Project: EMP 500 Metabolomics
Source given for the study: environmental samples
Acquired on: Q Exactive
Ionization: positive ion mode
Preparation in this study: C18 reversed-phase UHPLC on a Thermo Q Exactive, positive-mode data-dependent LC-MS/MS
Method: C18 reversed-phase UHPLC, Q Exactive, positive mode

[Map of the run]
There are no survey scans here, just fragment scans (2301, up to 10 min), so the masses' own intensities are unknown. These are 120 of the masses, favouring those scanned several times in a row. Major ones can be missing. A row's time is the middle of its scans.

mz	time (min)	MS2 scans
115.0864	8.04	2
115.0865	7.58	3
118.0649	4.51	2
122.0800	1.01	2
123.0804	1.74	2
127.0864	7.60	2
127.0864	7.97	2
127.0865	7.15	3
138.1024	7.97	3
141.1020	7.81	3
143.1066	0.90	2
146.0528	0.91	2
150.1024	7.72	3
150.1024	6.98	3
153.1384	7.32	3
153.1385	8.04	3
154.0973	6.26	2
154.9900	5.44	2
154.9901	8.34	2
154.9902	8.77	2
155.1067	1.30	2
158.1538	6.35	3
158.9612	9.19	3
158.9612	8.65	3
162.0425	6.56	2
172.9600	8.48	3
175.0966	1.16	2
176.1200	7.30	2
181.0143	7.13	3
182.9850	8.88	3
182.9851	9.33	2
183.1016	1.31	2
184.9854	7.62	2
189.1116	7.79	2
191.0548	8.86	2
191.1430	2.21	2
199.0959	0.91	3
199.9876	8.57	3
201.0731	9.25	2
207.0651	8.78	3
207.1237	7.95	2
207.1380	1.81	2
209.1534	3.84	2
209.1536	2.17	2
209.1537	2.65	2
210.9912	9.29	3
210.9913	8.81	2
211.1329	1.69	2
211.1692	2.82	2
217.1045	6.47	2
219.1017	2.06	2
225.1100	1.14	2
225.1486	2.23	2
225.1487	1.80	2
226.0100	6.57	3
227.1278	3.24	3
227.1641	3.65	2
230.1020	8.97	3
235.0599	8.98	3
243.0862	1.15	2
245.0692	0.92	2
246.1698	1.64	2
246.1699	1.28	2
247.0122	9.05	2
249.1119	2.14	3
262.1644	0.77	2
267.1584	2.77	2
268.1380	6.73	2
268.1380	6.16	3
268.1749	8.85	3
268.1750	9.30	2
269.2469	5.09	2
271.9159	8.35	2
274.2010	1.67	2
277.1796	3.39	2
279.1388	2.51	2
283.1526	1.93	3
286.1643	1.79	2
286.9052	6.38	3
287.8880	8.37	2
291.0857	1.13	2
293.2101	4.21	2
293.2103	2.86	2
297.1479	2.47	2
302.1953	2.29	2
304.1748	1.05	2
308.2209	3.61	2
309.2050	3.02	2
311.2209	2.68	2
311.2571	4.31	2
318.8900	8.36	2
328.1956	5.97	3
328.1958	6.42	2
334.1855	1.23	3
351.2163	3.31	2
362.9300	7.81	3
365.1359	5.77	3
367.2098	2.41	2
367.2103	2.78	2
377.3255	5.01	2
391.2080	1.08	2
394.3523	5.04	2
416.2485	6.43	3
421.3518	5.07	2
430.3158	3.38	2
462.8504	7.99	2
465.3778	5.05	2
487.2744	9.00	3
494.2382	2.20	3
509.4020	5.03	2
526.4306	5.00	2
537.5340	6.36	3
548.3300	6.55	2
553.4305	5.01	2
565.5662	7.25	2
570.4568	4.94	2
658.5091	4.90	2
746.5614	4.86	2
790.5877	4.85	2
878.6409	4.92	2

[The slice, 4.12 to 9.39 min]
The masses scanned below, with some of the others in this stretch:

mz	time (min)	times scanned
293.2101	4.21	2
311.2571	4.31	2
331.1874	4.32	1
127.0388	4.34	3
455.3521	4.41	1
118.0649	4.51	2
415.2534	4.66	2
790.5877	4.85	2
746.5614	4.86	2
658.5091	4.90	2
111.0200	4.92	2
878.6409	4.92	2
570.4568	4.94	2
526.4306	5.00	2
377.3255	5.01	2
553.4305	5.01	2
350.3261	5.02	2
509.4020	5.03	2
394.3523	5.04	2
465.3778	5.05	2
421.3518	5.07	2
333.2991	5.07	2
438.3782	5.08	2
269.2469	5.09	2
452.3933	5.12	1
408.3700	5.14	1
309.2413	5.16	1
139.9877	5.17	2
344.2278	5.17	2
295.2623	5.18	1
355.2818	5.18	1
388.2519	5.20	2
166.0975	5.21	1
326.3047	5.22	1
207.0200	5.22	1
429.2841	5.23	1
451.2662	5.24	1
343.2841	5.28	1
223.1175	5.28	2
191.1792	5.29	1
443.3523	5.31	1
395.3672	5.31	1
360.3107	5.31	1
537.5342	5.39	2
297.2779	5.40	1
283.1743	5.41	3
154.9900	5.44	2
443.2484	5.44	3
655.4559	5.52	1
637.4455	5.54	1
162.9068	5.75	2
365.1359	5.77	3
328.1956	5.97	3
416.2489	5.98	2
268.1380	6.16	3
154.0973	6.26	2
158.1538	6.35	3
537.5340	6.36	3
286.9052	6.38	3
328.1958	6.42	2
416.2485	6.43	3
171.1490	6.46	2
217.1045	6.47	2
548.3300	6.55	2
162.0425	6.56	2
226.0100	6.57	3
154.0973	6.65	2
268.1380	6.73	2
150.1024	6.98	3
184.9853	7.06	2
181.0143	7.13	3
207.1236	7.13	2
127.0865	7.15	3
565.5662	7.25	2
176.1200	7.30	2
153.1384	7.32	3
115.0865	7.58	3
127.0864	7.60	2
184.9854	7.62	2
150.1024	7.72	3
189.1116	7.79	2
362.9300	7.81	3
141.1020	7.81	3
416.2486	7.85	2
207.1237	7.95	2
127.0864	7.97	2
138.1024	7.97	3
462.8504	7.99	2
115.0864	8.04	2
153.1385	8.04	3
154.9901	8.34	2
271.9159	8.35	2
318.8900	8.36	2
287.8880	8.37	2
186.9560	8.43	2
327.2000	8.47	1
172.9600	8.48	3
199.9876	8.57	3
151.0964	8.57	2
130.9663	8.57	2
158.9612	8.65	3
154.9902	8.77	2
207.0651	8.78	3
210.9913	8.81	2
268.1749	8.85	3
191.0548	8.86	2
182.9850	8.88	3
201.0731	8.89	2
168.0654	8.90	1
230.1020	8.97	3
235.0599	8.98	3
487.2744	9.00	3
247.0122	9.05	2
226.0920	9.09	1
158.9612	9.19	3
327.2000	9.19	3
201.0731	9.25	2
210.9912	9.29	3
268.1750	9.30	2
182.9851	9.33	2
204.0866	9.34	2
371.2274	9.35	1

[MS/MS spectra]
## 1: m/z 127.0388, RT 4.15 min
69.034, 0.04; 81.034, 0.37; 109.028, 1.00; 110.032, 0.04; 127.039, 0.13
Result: The ion is C6H7O3+. Estimated probability 1.00.
Peak assignments: 81.034: C5H5O+ loss of CH2O2; 109.028: C6H5O2+ loss of H2O; 127.039: C6H7O3+ precursor

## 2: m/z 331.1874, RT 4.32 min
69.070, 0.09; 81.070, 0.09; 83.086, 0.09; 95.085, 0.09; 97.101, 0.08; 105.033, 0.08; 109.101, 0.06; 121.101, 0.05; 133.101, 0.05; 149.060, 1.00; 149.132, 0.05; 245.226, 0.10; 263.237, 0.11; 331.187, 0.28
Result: The ion is C18H28NaO4+. This ion alone may not settle the call. Estimated probability 0.97.
Peak assignments: 69.070: C5H9+; 81.070: C6H9+; 83.086: C6H11+; 95.085: C7H11+; 97.101: C7H13+; 105.033: C7H5O+; 109.101: C8H13+; 121.101: C9H13+; 133.101: C10H13+; 149.060: C9H9O2+; 149.132: C11H17+; 331.187: C18H28NaO4+ precursor

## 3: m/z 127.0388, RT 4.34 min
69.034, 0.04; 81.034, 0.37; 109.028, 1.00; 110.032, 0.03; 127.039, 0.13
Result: The ion is C6H7O3+. Estimated probability 1.00.
Peak assignments: 81.034: C5H5O+ loss of CH2O2; 109.028: C6H5O2+ loss of H2O; 127.039: C6H7O3+ precursor

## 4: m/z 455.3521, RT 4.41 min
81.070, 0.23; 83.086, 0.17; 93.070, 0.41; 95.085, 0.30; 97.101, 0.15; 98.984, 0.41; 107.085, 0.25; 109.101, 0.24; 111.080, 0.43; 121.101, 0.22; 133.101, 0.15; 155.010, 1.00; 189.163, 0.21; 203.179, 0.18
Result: The ion is C30H47O3+. Estimated probability 0.92. Class: Prenol lipids.
Peak assignments: 81.070: C6H9+; 83.086: C6H11+; 93.070: C7H9+; 95.085: C7H11+; 97.101: C7H13+; 107.085: C8H11+; 109.101: C8H13+; 111.080: C7H11O+; 121.101: C9H13+; 133.101: C10H13+; 189.163: C14H21+; 203.179: C15H23+

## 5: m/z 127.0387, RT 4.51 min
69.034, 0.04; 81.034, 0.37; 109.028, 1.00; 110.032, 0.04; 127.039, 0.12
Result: The ion is C6H7O3+. Estimated probability 1.00.
Peak assignments: 81.034: C5H5O+ loss of CH2O2; 109.028: C6H5O2+ loss of H2O; 127.039: C6H7O3+ precursor

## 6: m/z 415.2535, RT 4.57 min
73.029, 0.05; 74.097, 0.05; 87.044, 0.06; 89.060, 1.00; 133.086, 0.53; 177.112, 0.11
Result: Formula C18H38O10, ion [M+H]+. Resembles Nonaethylene glycol (OCCOCCOCCOCCOCCOCCOCCOCCOCCO) but not peak for peak; possibly an isomer.
Peak assignments: 87.044: C4H7O2+; 89.060: C4H9O2+; 133.086: C6H13O3+; 177.112: C8H17O4+

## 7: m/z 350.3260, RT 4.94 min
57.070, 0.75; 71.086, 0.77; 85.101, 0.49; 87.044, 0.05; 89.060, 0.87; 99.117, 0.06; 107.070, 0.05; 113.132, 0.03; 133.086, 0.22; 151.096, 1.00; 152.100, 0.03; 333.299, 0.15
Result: [M+NH4]+ of C19H40O4; a weak lead is 2-[2-(2-tridecoxyethoxy)ethoxy]ethanol, CCCCCCCCCCCCCOCCOCCOCCO or something close to it. Estimated probability 0.59.
Peak assignments: 57.070: C4H9+; 71.086: C5H11+; 85.101: C6H13+; 87.044: C4H7O2+; 99.117: C7H15+; 107.070: C4H11O3+; 151.096: C6H15O4+; 333.299: C19H41O4+ loss of NH3

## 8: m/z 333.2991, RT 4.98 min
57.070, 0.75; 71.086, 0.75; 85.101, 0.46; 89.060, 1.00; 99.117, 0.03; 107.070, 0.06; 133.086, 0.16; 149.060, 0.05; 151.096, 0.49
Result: Elutes with scan 7, and the two masses fit one molecule, C19H40O4, as [M+NH4]+ there and [M+H]+ here. So this ion is probably C19H41O4+.
Peak assignments: 57.070: C4H9+; 71.086: C5H11+; 85.101: C6H13+; 107.070: C4H11O3+; 151.096: C6H15O4+

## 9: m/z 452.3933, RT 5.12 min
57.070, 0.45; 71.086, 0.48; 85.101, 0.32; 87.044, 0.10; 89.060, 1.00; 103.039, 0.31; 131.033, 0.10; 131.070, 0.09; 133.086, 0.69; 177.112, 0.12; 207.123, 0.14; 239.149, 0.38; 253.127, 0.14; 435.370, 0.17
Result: [M+NH4]+ of C24H50O6; a weak lead is CCCCCCCCCCCCCCOCCOCCOCCOCCOCCO or something close to it. Estimated probability 0.63.
Peak assignments: 57.070: C4H9+; 71.086: C5H11+; 85.101: C6H13+; 87.044: C4H7O2+; 103.039: C4H7O3+; 131.033: C5H7O4+; 131.070: C6H11O3+; 207.123: C9H19O5+; 239.149: C10H23O6+; 435.370: C24H51O6+ loss of NH3

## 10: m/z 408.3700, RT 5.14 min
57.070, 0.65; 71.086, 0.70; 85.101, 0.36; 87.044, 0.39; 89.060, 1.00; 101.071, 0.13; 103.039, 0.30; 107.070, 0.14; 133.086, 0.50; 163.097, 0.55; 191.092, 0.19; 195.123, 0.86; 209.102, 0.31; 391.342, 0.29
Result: [M+NH4]+ of C22H46O5; a weak lead is 2-[2-[2-(2-tetradecoxyethoxy)ethoxy]ethoxy]ethanol, CCCCCCCCCCCCCCOCCOCCOCCOCCO or something close to it. Estimated probability 0.52.
Peak assignments: 57.070: C4H9+; 71.086: C5H11+; 85.101: C6H13+; 87.044: C4H7O2+; 103.039: C4H7O3+; 107.070: C4H11O3+; 163.097: C7H15O4+; 195.123: C8H19O5+; 391.342: C22H47O5+ loss of NH3
Chance of each structure for C22H46O5 [M+NH4]+: 2-[2-[2-(2-tetradecoxyethoxy)ethoxy]ethoxy]ethanol, CCCCCCCCCCCCCCOCCOCCOCCOCCO (0.20); none of these (0.80)

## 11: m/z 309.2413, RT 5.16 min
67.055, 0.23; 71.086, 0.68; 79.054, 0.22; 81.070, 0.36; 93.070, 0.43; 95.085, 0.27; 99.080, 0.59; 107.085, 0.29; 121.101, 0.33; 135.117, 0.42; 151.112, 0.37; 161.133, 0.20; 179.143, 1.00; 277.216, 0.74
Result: Tentatively the lipid FA 18:3;O methyl ester (C19H32O3, [M+H]+). Estimated probability 0.65.
Peak assignments: 67.055: C5H7+; 71.086: C5H11+; 79.054: C6H7+; 81.070: C6H9+; 93.070: C7H9+; 95.085: C7H11+; 99.080: C6H11O+; 107.085: C8H11+; 121.101: C9H13+; 135.117: C10H15+; 151.112: C10H15O+; 161.133: C12H17+; 179.143: C12H19O+; 277.216: C18H29O2+ loss of CH4O

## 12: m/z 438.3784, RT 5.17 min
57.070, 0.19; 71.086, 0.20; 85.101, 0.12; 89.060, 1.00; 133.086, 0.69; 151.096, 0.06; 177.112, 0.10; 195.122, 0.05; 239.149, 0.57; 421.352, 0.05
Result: Likely formula C23H48O6 ([M+NH4]+, ion C23H52NO6+). Estimated probability 0.89. Class: Organooxygen compounds.
Peak assignments: 57.070: C4H9+; 71.086: C5H11+; 85.101: C6H13+; 151.096: C6H15O4+; 195.122: C8H19O5+; 239.149: C10H23O6+; 421.352: C23H49O6+ loss of NH3
Chance of each structure for C23H48O6 [M+NH4]+: 2-[2-[2-[2-(2-tridecoxyethoxy)ethoxy]ethoxy]ethoxy]ethanol, CCCCCCCCCCCCCOCCOCCOCCOCCOCCO (0.13); CCCCCCCCCCCC(C)OCCOCCOCCOCCOCCO (in silico) (0.08); CCCCCCCC(CCCCC)OCCOCCOCCOCCOCCO (0.03); none of these (0.76)

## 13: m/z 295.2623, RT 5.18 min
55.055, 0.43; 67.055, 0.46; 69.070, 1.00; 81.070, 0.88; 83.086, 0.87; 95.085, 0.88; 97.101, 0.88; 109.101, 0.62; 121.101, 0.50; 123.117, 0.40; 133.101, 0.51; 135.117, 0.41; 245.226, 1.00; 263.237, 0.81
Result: Tentatively the lipid FA 18:1;O methyl ester (C19H36O3, [M+H-H2O]+). Estimated probability 0.66.
Peak assignments: 55.055: C4H7+; 67.055: C5H7+; 69.070: C5H9+; 81.070: C6H9+; 83.086: C6H11+; 95.085: C7H11+; 97.101: C7H13+; 109.101: C8H13+; 121.101: C9H13+; 123.117: C9H15+; 133.101: C10H13+; 135.117: C10H15+; 245.226: C18H29+; 263.237: C18H31O+ loss of CH4O

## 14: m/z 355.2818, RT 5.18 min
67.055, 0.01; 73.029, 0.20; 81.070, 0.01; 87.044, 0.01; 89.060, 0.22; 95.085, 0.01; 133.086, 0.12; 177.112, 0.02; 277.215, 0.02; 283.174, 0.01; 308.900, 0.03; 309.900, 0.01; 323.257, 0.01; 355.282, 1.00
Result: By mass alone: 89.060 C4H9O2+, 87.044 C4H7O2+, 73.029 C3H5O2+. Commonly read as 89.060 (polyethylene glycol unit), though other structures fit. Candidate ion formulas, none certain: C19H40NaO4+ 0.10. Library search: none.

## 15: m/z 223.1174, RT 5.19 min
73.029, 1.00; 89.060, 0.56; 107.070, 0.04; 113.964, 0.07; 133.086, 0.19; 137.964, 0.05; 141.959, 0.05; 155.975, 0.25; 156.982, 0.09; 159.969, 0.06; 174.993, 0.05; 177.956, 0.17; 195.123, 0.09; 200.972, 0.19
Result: [M+H]+ of C9H18O6; best candidate, uncertain: 2-[2-[2-(2-hydroxyethoxy)ethoxy]ethoxy]ethyl formate, O=COCCOCCOCCOCCO. Estimated probability 0.51. Class: Carboxylic acids and derivatives.
Peak assignments: 73.029: C3H5O2+; 89.060: C4H9O2+; 133.086: C6H13O3+ loss of C3H6O3; 195.123: C8H19O5+ loss of CO
Chance of each structure for C9H18O6 [M+H]+: 2-[2-[2-(2-hydroxyethoxy)ethoxy]ethoxy]ethyl formate, O=COCCOCCOCCOCCO (0.51); none of these (0.49)

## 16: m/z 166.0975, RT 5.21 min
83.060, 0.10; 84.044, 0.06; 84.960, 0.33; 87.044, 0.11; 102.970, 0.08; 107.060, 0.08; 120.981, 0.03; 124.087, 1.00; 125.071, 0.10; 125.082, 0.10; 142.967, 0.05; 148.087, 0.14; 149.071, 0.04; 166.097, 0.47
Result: Likely formula C8H11N3O ([M+H]+, ion C8H12N3O+). Estimated probability 0.77.
Peak assignments: 83.060: C4H7N2+ loss of C4H5NO; 84.044: C4H6NO+ loss of C4H6N2; 107.060: C6H7N2+ loss of C2H5NO; 124.087: C6H10N3+ loss of C2H2O; 125.071: C6H9N2O+ loss of C2H3N; 148.087: C8H10N3+ loss of H2O; 149.071: C8H9N2O+ loss of NH3; 166.097: C8H12N3O+ precursor

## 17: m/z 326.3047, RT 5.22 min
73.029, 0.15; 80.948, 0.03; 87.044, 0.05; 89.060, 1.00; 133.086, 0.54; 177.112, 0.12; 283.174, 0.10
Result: The ion is C20H40NO2+. Estimated probability 0.94.
Peak assignments: 73.029: C3H5O2+; 87.044: C4H7O2+

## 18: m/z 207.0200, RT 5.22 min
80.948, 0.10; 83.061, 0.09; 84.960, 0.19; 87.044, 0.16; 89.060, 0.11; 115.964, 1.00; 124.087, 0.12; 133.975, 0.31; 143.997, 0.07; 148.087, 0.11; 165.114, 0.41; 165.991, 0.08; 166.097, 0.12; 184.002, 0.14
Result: No formula scored well. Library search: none.

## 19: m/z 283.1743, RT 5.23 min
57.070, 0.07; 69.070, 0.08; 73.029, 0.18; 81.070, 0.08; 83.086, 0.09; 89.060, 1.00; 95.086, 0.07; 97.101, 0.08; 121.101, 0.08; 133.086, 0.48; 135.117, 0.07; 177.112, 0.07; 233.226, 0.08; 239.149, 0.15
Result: Likely Hexaethylene glycol, OCCOCCOCCOCCOCCOCCO (C12H26O7, [M+H]+). Estimated probability 0.85.
Peak assignments: 57.070: C4H9+; 69.070: C5H9+; 73.029: C3H5O2+; 81.070: C6H9+; 83.086: C6H11+; 89.060: C4H9O2+ from *CCOCCO; 95.086: C7H11+; 97.101: C7H13+; 121.101: C9H13+; 133.086: C6H13O3+ from *CCOCCOCCO; 135.117: C10H15+; 177.112: C8H17O4+ from *CCOCCOCCOCCO; 239.149: C10H23O6+ loss of C2H4O
Chance of each structure for C12H26O7 [M+H]+: Hexaethylene glycol, OCCOCCOCCOCCOCCOCCO (0.85); none of these (0.15)

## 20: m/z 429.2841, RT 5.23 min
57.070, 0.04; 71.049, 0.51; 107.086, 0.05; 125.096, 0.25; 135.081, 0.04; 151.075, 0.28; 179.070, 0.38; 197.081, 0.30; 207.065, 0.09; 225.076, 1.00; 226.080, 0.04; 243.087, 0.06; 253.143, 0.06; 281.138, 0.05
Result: Likely formula C23H40O7 ([M+H]+, ion C23H41O7+). Estimated probability 0.89.
Peak assignments: 71.049: C4H7O+; 107.086: C8H11+; 125.096: C8H13O+; 135.081: C9H11O+; 151.075: C9H11O2+; 179.070: C10H11O3+; 197.081: C10H13O4+; 207.065: C11H11O4+; 225.076: C11H13O5+; 243.087: C11H15O6+; 253.143: C14H21O4+

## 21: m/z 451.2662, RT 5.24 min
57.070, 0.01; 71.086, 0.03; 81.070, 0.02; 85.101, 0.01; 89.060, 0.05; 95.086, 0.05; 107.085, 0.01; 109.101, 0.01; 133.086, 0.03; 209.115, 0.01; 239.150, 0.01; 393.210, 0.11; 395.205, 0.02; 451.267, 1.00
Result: Comes out with scan 20, and the two masses fit one molecule, C23H40O7, as [M+H]+ there and [M+Na]+ here. The ion is then C23H40NaO7+.
Peak assignments: 57.070: C4H9+; 71.086: C5H11+; 81.070: C6H9+; 85.101: C6H13+; 89.060: C4H9O2+; 95.086: C7H11+; 107.085: C8H11+; 109.101: C8H13+; 133.086: C6H13O3+; 209.115: C10H18NaO3+; 239.150: C10H23O6+; 395.205: C19H32NaO7+ loss of C4H8; 451.267: C23H40NaO7+ precursor

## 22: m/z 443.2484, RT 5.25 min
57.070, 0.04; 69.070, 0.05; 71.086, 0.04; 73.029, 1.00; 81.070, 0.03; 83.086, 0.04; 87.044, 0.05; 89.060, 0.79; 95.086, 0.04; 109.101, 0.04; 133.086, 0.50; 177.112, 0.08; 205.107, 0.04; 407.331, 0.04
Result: Likely formula C19H38O11 ([M+H]+, ion C19H39O11+). Estimated probability 0.75.
Peak assignments: 69.070: C5H9+; 71.086: C5H11+; 73.029: C3H5O2+; 83.086: C6H11+; 87.044: C4H7O2+; 89.060: C4H9O2+; 95.086: C7H11+; 109.101: C8H13+; 133.086: C6H13O3+; 177.112: C8H17O4+; 205.107: C9H17O5+
Chance of each structure for C19H38O11 [M+H]+: O=COCCOCCOCCOCCOCCOCCOCCOCCOCCO (in silico) (0.17); O=C(O)CCOCCOCCOCCOCCOCCOCCOCCOCCO (0.05); none of these (0.78)

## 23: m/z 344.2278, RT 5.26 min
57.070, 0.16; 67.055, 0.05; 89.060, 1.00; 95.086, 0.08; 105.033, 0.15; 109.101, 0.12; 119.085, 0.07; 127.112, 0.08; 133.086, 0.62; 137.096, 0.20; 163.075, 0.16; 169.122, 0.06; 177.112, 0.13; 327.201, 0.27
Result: Likely heptaethylene glycol, OCCOCCOCCOCCOCCOCCOCCO (C14H30O8, [M+NH4]+). Estimated probability 0.89. Class: Organooxygen compounds.
Peak assignments: 57.070: C4H9+; 67.055: C5H7+; 89.060: C4H9O2+ from *CCOCCO; 95.086: C7H11+; 105.033: C7H5O+; 109.101: C8H13+; 119.085: C9H11+; 127.112: C8H15O+; 133.086: C6H13O3+ from *CCOCCOCCO; 137.096: C9H13O+; 163.075: C10H11O2+; 169.122: C10H17O2+; 177.112: C8H17O4+ from *CCOCCOCCOCCO; 327.201: C14H31O8+ loss of NH3
Chance of each structure for C14H30O8 [M+NH4]+: heptaethylene glycol, OCCOCCOCCOCCOCCOCCOCCO (0.89); none of these (0.11)

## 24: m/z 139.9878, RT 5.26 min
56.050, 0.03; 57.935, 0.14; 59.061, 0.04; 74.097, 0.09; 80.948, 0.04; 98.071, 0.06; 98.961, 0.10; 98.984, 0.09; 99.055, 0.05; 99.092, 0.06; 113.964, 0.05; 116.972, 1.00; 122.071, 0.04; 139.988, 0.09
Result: Reads as nickel adduct ion (NiC4H6N2+). Estimated probability 0.60.

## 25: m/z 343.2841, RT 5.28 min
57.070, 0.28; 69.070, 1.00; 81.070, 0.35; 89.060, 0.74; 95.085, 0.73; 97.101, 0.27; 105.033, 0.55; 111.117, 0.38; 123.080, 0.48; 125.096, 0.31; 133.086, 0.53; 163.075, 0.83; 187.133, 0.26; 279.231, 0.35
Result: Ion formula probably C20H39O4+. Estimated probability 0.61.
Peak assignments: 57.070: C4H9+; 69.070: C5H9+; 81.070: C6H9+; 95.085: C7H11+; 97.101: C7H13+; 105.033: C7H5O+; 111.117: C8H15+; 123.080: C8H11O+; 125.096: C8H13O+; 187.133: C10H19O3+; 279.231: C18H31O2+

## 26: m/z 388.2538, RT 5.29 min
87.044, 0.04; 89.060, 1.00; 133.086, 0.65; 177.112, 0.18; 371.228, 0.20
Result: Likely Octaethylene glycol, OCCOCCOCCOCCOCCOCCOCCOCCO (C16H34O9, [M+NH4]+). Estimated probability 0.90.
Peak assignments: 89.060: C4H9O2+ from *CCOCCO; 133.086: C6H13O3+ from *CCOCCOCCO; 177.112: C8H17O4+ from *CCOCCOCCOCCO; 371.228: C16H35O9+ loss of NH3
Chance of each structure for C16H34O9 [M+NH4]+: Octaethylene glycol, OCCOCCOCCOCCOCCOCCOCCOCCO (0.90); none of these (0.10)

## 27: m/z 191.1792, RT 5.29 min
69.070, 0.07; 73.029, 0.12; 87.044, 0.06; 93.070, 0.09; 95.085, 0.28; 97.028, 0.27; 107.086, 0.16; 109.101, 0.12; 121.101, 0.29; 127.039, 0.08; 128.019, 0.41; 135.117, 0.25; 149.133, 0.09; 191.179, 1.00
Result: The ion is C14H23+. Estimated probability 0.98.
Peak assignments: 69.070: C5H9+; 93.070: C7H9+ loss of C7H14; 95.085: C7H11+ loss of C7H12; 107.086: C8H11+ loss of C6H12; 109.101: C8H13+ loss of C6H10; 121.101: C9H13+ loss of C5H10; 135.117: C10H15+ loss of C4H8; 149.133: C11H17+ loss of C3H6; 191.179: C14H23+ precursor

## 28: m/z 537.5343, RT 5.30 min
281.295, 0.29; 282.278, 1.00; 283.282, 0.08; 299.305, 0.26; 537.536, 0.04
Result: [M+H]+ of C34H68N2O2; a weak lead is N-[2-(hexadecanoylamino)ethyl]hexadecanamide, CCCCCCCCCCCCCCCC(=O)NCCNC(=O)CCCCCCCCCCCCCCC or something close to it. Estimated probability 0.68.
Peak assignments: 281.295: C18H37N2+; 282.278: C18H36NO+; 299.305: C18H39N2O+; 537.536: C34H69N2O2+ precursor

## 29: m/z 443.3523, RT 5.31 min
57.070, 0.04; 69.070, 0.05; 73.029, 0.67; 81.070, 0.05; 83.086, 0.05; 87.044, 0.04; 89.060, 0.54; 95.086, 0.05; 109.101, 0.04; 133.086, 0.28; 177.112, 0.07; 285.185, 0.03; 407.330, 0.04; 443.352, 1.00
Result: The ion is C29H47O3+. This scan alone may not settle the call. Estimated probability 0.91.
Peak assignments: 57.070: C4H9+; 69.070: C5H9+; 73.029: C3H5O2+; 81.070: C6H9+; 83.086: C6H11+; 87.044: C4H7O2+; 95.086: C7H11+; 109.101: C8H13+; 285.185: C19H25O2+; 407.330: C29H43O+ loss of 2 H2O; 443.352: C29H47O3+ precursor

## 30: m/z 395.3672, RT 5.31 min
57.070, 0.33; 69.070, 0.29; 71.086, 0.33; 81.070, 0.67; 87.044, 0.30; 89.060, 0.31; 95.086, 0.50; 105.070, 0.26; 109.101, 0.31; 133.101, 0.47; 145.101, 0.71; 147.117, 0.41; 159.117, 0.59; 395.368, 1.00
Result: Likely formula C29H50O2 ([M+H-2H2O]+, ion C29H47+). Estimated probability 0.85. Class: Steroids and steroid derivatives.
Peak assignments: 57.070: C4H9+; 69.070: C5H9+; 71.086: C5H11+; 81.070: C6H9+; 95.086: C7H11+; 105.070: C8H9+; 109.101: C8H13+; 133.101: C10H13+; 145.101: C11H13+; 147.117: C11H15+; 159.117: C12H15+; 395.368: C29H47+ precursor

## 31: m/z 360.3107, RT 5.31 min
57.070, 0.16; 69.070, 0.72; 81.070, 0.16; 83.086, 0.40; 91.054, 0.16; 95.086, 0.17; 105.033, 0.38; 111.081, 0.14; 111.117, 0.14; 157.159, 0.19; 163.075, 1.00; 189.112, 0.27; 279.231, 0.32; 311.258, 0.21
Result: Likely formula C20H38O4 ([M+NH4]+, ion C20H42NO4+). Estimated probability 0.88.
Peak assignments: 57.070: C4H9+; 69.070: C5H9+; 81.070: C6H9+; 83.086: C6H11+; 91.054: C7H7+; 95.086: C7H11+; 105.033: C7H5O+; 111.081: C7H11O+; 111.117: C8H15+; 157.159: C10H21O+; 189.112: C9H17O4+; 279.231: C18H31O2+; 311.258: C19H35O3+

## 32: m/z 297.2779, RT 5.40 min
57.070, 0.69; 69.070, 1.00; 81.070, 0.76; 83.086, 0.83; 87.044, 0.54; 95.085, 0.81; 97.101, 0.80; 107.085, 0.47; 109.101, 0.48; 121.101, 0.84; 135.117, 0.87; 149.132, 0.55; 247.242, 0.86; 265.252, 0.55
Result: The ion is C19H37O2+. Estimated probability 1.00.
Peak assignments: 57.070: C4H9+; 69.070: C5H9+; 81.070: C6H9+; 83.086: C6H11+; 87.044: C4H7O2+; 95.085: C7H11+; 97.101: C7H13+; 107.085: C8H11+; 109.101: C8H13+; 121.101: C9H13+; 135.117: C10H15+; 149.132: C11H17+; 247.242: C18H31+; 265.252: C18H33O+ loss of CH4O

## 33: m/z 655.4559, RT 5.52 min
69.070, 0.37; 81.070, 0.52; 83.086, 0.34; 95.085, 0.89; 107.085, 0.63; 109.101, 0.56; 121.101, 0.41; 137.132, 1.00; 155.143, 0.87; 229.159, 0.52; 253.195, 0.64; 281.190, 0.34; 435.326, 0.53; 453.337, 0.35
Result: Ion formula probably C40H63O7+. Estimated probability 0.79.
Peak assignments: 69.070: C5H9+; 81.070: C6H9+; 83.086: C6H11+; 95.085: C7H11+; 107.085: C8H11+; 109.101: C8H13+; 121.101: C9H13+; 137.132: C10H17+; 155.143: C10H19O+; 229.159: C16H21O+; 253.195: C19H25+; 281.190: C20H25O+; 435.326: C30H43O2+; 453.337: C30H45O3+

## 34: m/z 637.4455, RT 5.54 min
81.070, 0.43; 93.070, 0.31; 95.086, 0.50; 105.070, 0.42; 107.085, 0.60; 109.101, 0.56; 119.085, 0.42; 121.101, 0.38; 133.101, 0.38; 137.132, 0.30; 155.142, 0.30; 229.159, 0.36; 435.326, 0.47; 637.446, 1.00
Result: Ion formula probably C40H61O6+. Estimated probability 0.56.
Peak assignments: 81.070: C6H9+; 93.070: C7H9+; 95.086: C7H11+; 105.070: C8H9+; 107.085: C8H11+; 109.101: C8H13+; 119.085: C9H11+; 121.101: C9H13+; 133.101: C10H13+; 137.132: C10H17+; 155.142: C10H19O+; 229.159: C16H21O+; 435.326: C30H43O2+; 637.446: C40H61O6+ precursor

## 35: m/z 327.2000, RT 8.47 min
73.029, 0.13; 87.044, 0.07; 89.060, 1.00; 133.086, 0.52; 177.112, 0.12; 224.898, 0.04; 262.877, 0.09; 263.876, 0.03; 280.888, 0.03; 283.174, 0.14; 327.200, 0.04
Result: heptaethylene glycol, OCCOCCOCCOCCOCCOCCOCCO or a close isomer (C14H30O8, [M+H]+). Estimated probability 0.95.
Peak assignments: 73.029: C3H5O2+; 87.044: C4H7O2+; 89.060: C4H9O2+; 133.086: C6H13O3+; 177.112: C8H17O4+; 283.174: C12H27O7+ loss of C2H4O; 327.200: C14H31O8+ precursor
Chance of each structure for C14H30O8 [M+H]+: heptaethylene glycol, OCCOCCOCCOCCOCCOCCOCCO (0.49); none of these (0.51)

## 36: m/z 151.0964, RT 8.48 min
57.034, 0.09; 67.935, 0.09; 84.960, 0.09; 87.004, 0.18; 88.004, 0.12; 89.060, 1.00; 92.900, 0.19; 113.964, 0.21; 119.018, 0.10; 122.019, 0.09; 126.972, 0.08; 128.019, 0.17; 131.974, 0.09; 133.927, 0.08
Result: Likely formula C6H14O4 ([M+H]+, ion C6H15O4+). Estimated probability 0.99.
Peak assignments: 57.034: C3H5O+; 89.060: C4H9O2+ loss of C2H6O2
Chance of each structure for C6H14O4 [M+H]+: Triethylene glycol, OCCOCCOCCO (0.28); none of these (0.72)

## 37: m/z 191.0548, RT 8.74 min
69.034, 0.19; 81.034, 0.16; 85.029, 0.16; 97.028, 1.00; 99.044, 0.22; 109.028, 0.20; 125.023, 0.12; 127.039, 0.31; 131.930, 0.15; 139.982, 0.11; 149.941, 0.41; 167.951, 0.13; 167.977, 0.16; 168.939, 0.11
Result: The ion is C7H11O6+. Estimated probability 0.99.
Peak assignments: 69.034: C4H5O+; 81.034: C5H5O+; 85.029: C4H5O2+; 97.028: C5H5O2+ loss of C2H6O4; 99.044: C5H7O2+ loss of C2H4O4; 109.028: C6H5O2+; 125.023: C6H5O3+; 127.039: C6H7O3+ loss of CH2O2 + H2O

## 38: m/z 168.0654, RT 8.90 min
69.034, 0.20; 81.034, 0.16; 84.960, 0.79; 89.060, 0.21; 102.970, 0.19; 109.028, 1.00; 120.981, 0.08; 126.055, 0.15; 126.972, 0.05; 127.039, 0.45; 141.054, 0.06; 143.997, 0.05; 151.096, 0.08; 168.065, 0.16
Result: The ion is C8H10NO3+. Estimated probability 0.98.
Peak assignments: 69.034: C4H5O+ loss of C4H5NO2; 81.034: C5H5O+ loss of C3H5NO2; 109.028: C6H5O2+ loss of C2H5NO; 126.055: C6H8NO2+ loss of C2H2O; 127.039: C6H7O3+ loss of C2H3N; 141.054: C7H9O3+ loss of HCN; 168.065: C8H10NO3+ precursor

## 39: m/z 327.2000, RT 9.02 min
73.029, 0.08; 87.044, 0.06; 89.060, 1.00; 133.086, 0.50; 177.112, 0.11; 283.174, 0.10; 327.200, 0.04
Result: heptaethylene glycol, OCCOCCOCCOCCOCCOCCOCCO or a close isomer (C14H30O8, [M+H]+). Estimated probability 0.96. Class: Organooxygen compounds.
Peak assignments: 73.029: C3H5O2+; 87.044: C4H7O2+; 89.060: C4H9O2+; 133.086: C6H13O3+; 177.112: C8H17O4+; 283.174: C12H27O7+ loss of C2H4O; 327.200: C14H31O8+ precursor
Chance of each structure for C14H30O8 [M+H]+: heptaethylene glycol, OCCOCCOCCOCCOCCOCCOCCO (0.50); none of these (0.50)

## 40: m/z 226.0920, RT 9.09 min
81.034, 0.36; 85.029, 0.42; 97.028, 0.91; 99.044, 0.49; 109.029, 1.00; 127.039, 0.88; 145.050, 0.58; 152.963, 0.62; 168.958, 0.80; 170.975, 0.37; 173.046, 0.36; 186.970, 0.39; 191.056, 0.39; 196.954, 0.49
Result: Likely formula C7H12O7 ([M+NH4]+, ion C7H16NO7+). Estimated probability 0.98.
Peak assignments: 81.034: C5H5O+; 85.029: C4H5O2+; 97.028: C5H5O2+; 99.044: C5H7O2+; 109.029: C6H5O2+; 127.039: C6H7O3+; 145.050: C6H9O4+; 191.056: C7H11O6+ loss of H2O + NH3
Chance of each structure for C7H12O7 [M+NH4]+: [(2R,3R,4S,5R)-2,3,4,5-tetrahydroxy-6-oxohexyl] formate, O=COCC(O)C(O)C(O)C(O)C=O (0.16); (2,3,4,5,6-pentahydroxycyclohexyl) formate, O=COC1C(O)C(O)C(O)C(O)C1O (0.10); none of these (0.74)

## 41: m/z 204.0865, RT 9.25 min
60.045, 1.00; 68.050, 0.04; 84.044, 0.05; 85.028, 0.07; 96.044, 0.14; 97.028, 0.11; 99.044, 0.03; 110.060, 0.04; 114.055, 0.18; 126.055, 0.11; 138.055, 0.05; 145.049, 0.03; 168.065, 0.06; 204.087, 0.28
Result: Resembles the [M+H-H2O]+ spectrum of Glucosamine (NC1C(O)OC(CO)C(O)C1O, m/z 162.0761); the precursor differs by +C2H2O. That gives C8H14NO5+. Treat the relationship as a lead only.
Peak assignments: 60.045: C2H6NO+; 68.050: C4H6N+; 84.044: C4H6NO+; 85.028: C4H5O2+; 96.044: C5H6NO+; 97.028: C5H5O2+; 99.044: C5H7O2+; 110.060: C6H8NO+ loss of C2H6O4; 114.055: C5H8NO2+ loss of C3H6O3; 126.055: C6H8NO2+ loss of C2H6O3; 138.055: C7H8NO2+; 145.049: C6H9O4+ loss of C2H5NO; 168.065: C8H10NO3+ loss of 2 H2O; 204.087: C8H14NO5+ precursor

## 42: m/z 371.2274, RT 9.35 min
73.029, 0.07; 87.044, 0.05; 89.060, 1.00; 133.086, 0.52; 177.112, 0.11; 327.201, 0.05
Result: Octaethylene glycol, OCCOCCOCCOCCOCCOCCOCCOCCO or a close isomer (C16H34O9, [M+H]+). Estimated probability 0.93.
Peak assignments: 73.029: C3H5O2+; 87.044: C4H7O2+; 89.060: C4H9O2+; 133.086: C6H13O3+; 177.112: C8H17O4+; 327.201: C14H31O8+ loss of C2H4O
Chance of each structure for C16H34O9 [M+H]+: Octaethylene glycol, OCCOCCOCCOCCOCCOCCOCCOCCO (0.46); none of these (0.54)

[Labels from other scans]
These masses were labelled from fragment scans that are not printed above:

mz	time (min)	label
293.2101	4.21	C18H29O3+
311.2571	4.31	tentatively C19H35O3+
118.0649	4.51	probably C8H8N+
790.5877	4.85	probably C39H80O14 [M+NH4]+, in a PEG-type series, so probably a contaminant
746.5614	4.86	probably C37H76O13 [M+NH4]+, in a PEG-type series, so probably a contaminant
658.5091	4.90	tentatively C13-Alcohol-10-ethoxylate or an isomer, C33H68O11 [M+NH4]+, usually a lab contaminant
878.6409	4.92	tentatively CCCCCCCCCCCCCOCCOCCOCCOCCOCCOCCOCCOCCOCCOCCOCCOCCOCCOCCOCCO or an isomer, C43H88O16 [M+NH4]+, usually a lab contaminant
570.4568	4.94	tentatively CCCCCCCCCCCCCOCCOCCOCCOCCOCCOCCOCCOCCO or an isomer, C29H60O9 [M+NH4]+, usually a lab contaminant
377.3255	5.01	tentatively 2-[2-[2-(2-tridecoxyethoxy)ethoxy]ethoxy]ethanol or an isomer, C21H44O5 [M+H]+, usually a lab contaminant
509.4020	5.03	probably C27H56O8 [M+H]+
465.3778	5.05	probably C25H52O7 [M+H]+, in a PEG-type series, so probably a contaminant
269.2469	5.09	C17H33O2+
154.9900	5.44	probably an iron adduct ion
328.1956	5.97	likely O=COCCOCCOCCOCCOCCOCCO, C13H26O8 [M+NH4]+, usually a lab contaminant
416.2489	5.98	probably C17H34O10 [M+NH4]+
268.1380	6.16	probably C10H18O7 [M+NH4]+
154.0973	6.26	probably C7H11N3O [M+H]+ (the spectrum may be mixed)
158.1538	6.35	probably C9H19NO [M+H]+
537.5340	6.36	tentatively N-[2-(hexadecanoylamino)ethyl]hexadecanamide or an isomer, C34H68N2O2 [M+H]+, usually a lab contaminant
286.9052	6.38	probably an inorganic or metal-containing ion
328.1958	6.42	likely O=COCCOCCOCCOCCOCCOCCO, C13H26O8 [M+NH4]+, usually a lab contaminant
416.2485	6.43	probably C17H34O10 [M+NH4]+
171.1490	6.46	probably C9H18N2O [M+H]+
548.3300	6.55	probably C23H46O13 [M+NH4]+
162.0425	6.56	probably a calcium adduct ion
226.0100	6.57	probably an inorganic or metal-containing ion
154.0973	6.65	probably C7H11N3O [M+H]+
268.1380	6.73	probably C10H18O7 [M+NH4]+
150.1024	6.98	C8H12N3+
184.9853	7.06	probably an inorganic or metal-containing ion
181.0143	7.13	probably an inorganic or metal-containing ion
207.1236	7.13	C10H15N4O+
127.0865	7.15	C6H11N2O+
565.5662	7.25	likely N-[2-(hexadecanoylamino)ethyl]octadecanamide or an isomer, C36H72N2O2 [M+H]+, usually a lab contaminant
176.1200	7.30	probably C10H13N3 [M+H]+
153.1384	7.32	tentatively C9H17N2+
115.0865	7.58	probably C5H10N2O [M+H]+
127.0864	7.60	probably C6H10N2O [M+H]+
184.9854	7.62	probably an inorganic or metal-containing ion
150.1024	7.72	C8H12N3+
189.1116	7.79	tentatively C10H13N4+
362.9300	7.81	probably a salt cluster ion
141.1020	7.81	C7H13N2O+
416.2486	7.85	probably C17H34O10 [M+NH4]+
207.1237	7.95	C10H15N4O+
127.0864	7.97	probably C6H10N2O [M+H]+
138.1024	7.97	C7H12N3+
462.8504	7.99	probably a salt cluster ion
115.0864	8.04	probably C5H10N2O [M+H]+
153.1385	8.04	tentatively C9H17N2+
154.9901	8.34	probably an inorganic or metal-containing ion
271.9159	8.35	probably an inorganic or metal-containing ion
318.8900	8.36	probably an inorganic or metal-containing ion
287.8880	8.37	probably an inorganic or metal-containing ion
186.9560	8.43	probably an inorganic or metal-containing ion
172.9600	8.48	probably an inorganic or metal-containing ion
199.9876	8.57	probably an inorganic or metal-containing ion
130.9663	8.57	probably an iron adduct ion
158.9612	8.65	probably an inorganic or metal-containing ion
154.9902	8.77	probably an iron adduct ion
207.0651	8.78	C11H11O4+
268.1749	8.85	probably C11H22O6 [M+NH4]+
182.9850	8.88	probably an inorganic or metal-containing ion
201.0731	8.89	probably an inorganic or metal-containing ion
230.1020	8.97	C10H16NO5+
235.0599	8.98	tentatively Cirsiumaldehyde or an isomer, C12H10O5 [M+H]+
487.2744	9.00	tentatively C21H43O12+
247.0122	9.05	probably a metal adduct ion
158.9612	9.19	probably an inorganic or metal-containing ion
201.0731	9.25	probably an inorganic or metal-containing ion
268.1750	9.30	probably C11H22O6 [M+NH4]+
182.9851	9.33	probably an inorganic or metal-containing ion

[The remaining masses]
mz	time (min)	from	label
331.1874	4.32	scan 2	probably C18H28NaO4+
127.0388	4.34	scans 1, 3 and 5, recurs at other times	C6H7O3+ (perhaps background, or a peak's tail)
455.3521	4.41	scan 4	C30H47O3+
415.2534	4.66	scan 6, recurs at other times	tentatively Nonaethylene glycol or an isomer, C18H38O10 [M+H]+, usually a lab contaminant (perhaps background, or a peak's tail)
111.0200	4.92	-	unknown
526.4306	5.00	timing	probably [M+NH4]+ of the molecule that gives 509.4020 (C27H56O8)
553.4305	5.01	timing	probably [M+H]+ of the molecule that gives 570.4568 (tentatively CCCCCCCCCCCCCOCCOCCOCCOCCOCCOCCOCCOCCO or an isomer), usually a lab contaminant
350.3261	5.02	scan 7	tentatively 2-[2-(2-tridecoxyethoxy)ethoxy]ethanol or an isomer, C19H40O4 [M+NH4]+, usually a lab contaminant
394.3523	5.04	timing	probably [M+NH4]+ of the molecule that gives 377.3255 (C21H44O5), usually a lab contaminant
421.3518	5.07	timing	probably [M+H]+ of the molecule that gives 438.3782 (C23H48O6), in a PEG-type series, so probably a contaminant
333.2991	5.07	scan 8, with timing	probably [M+H]+ of the molecule that gives 350.3261 (tentatively 2-[2-(2-tridecoxyethoxy)ethoxy]ethanol or an isomer), usually a lab contaminant
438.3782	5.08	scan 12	probably C23H48O6 [M+NH4]+, in a PEG-type series, so probably a contaminant
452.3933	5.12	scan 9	tentatively CCCCCCCCCCCCCCOCCOCCOCCOCCOCCO or an isomer, C24H50O6 [M+NH4]+, usually a lab contaminant
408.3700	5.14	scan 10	tentatively 2-[2-[2-(2-tetradecoxyethoxy)ethoxy]ethoxy]ethanol or an isomer, C22H46O5 [M+NH4]+, usually a lab contaminant
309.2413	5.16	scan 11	tentatively FA 18:3;O methyl ester, C19H32O3 [M+H]+
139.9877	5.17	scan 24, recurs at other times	probably a nickel adduct ion (perhaps background, or a peak's tail)
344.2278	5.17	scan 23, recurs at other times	likely heptaethylene glycol, C14H30O8 [M+NH4]+, usually a lab contaminant (perhaps background, or a peak's tail)
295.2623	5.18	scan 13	tentatively FA 18:1;O methyl ester, C19H36O3 [M+H-H2O]+
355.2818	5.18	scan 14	unknown
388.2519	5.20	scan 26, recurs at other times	likely Octaethylene glycol, C16H34O9 [M+NH4]+, usually a lab contaminant (perhaps background, or a peak's tail)
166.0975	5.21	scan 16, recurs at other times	probably C8H11N3O [M+H]+ (perhaps background, or a peak's tail)
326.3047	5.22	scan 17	C20H40NO2+
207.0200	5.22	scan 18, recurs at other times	unknown (perhaps background, or a peak's tail)
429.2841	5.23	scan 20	probably C23H40O7 [M+H]+
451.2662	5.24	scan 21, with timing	probably [M+Na]+ of the molecule that gives 429.2841 (C23H40O7)
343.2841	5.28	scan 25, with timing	probably [M+H]+ of the molecule that gives 360.3107 (C20H38O4)
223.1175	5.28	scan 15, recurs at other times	tentatively 2-[2-[2-(2-hydroxyethoxy)ethoxy]ethoxy]ethyl formate, C9H18O6 [M+H]+, usually a lab contaminant (perhaps background, or a peak's tail)
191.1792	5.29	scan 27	C14H23+
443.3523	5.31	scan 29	probably C29H47O3+
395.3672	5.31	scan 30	probably C29H50O2 [M+H-2H2O]+
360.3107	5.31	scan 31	probably C20H38O4 [M+NH4]+
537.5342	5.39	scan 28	tentatively N-[2-(hexadecanoylamino)ethyl]hexadecanamide or an isomer, C34H68N2O2 [M+H]+, usually a lab contaminant
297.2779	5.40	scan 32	C19H37O2+
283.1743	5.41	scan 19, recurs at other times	likely Hexaethylene glycol, C12H26O7 [M+H]+, usually a lab contaminant (perhaps background, or a peak's tail)
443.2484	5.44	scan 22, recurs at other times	probably C19H38O11 [M+H]+ (perhaps background, or a peak's tail)
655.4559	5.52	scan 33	tentatively C40H63O7+
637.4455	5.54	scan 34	tentatively C40H61O6+
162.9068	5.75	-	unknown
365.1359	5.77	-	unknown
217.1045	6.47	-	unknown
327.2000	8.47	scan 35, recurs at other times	heptaethylene glycol or an isomer, C14H30O8 [M+H]+, usually a lab contaminant (perhaps background, or a peak's tail)
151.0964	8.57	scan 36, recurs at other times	probably C6H14O4 [M+H]+ (perhaps background, or a peak's tail)
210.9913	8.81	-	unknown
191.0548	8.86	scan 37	C7H11O6+
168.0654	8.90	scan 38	C8H10NO3+
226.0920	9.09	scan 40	probably C7H12O7 [M+NH4]+
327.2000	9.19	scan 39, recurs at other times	heptaethylene glycol or an isomer, C14H30O8 [M+H]+, usually a lab contaminant (perhaps background, or a peak's tail)
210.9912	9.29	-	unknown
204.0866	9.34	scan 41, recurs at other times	C8H14NO5+ (perhaps background, or a peak's tail)
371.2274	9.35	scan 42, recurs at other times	Octaethylene glycol or an isomer, C16H34O9 [M+H]+, usually a lab contaminant (perhaps background, or a peak's tail)

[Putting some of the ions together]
- At 4.94 min, 2 masses probably come from one molecule, tentatively CCCCCCCCCCCCCOCCOCCOCCOCCOCCOCCOCCOCCO or an isomer (C29H60O9), usually a lab contaminant: 570.4568 [M+NH4]+ and 553.4305 [M+H]+.
- At 5.01 min, 2 masses probably come from one molecule, tentatively 2-[2-[2-(2-tridecoxyethoxy)ethoxy]ethoxy]ethanol or an isomer (C21H44O5), usually a lab contaminant: 377.3255 [M+H]+ and 394.3523 [M+NH4]+.
- At 5.02 min, 2 masses probably come from one molecule, tentatively 2-[2-(2-tridecoxyethoxy)ethoxy]ethanol or an isomer (C19H40O4), usually a lab contaminant: 350.3261 [M+NH4]+ and 333.2991 [M+H]+.
- At 5.03 min, 2 masses probably come from one molecule, C27H56O8: 509.4020 [M+H]+ and 526.4306 [M+NH4]+.
- At 5.08 min, 2 masses probably come from one molecule, C23H48O6, in a PEG-type series, so probably a contaminant: 438.3782 [M+NH4]+ and 421.3518 [M+H]+.
- At 5.23 min, 2 masses probably come from one molecule, C23H40O7: 429.2841 [M+H]+ and 451.2662 [M+Na]+.
- At 5.31 min, 2 masses probably come from one molecule, C20H38O4: 360.3107 [M+NH4]+ and 343.2841 [M+H]+.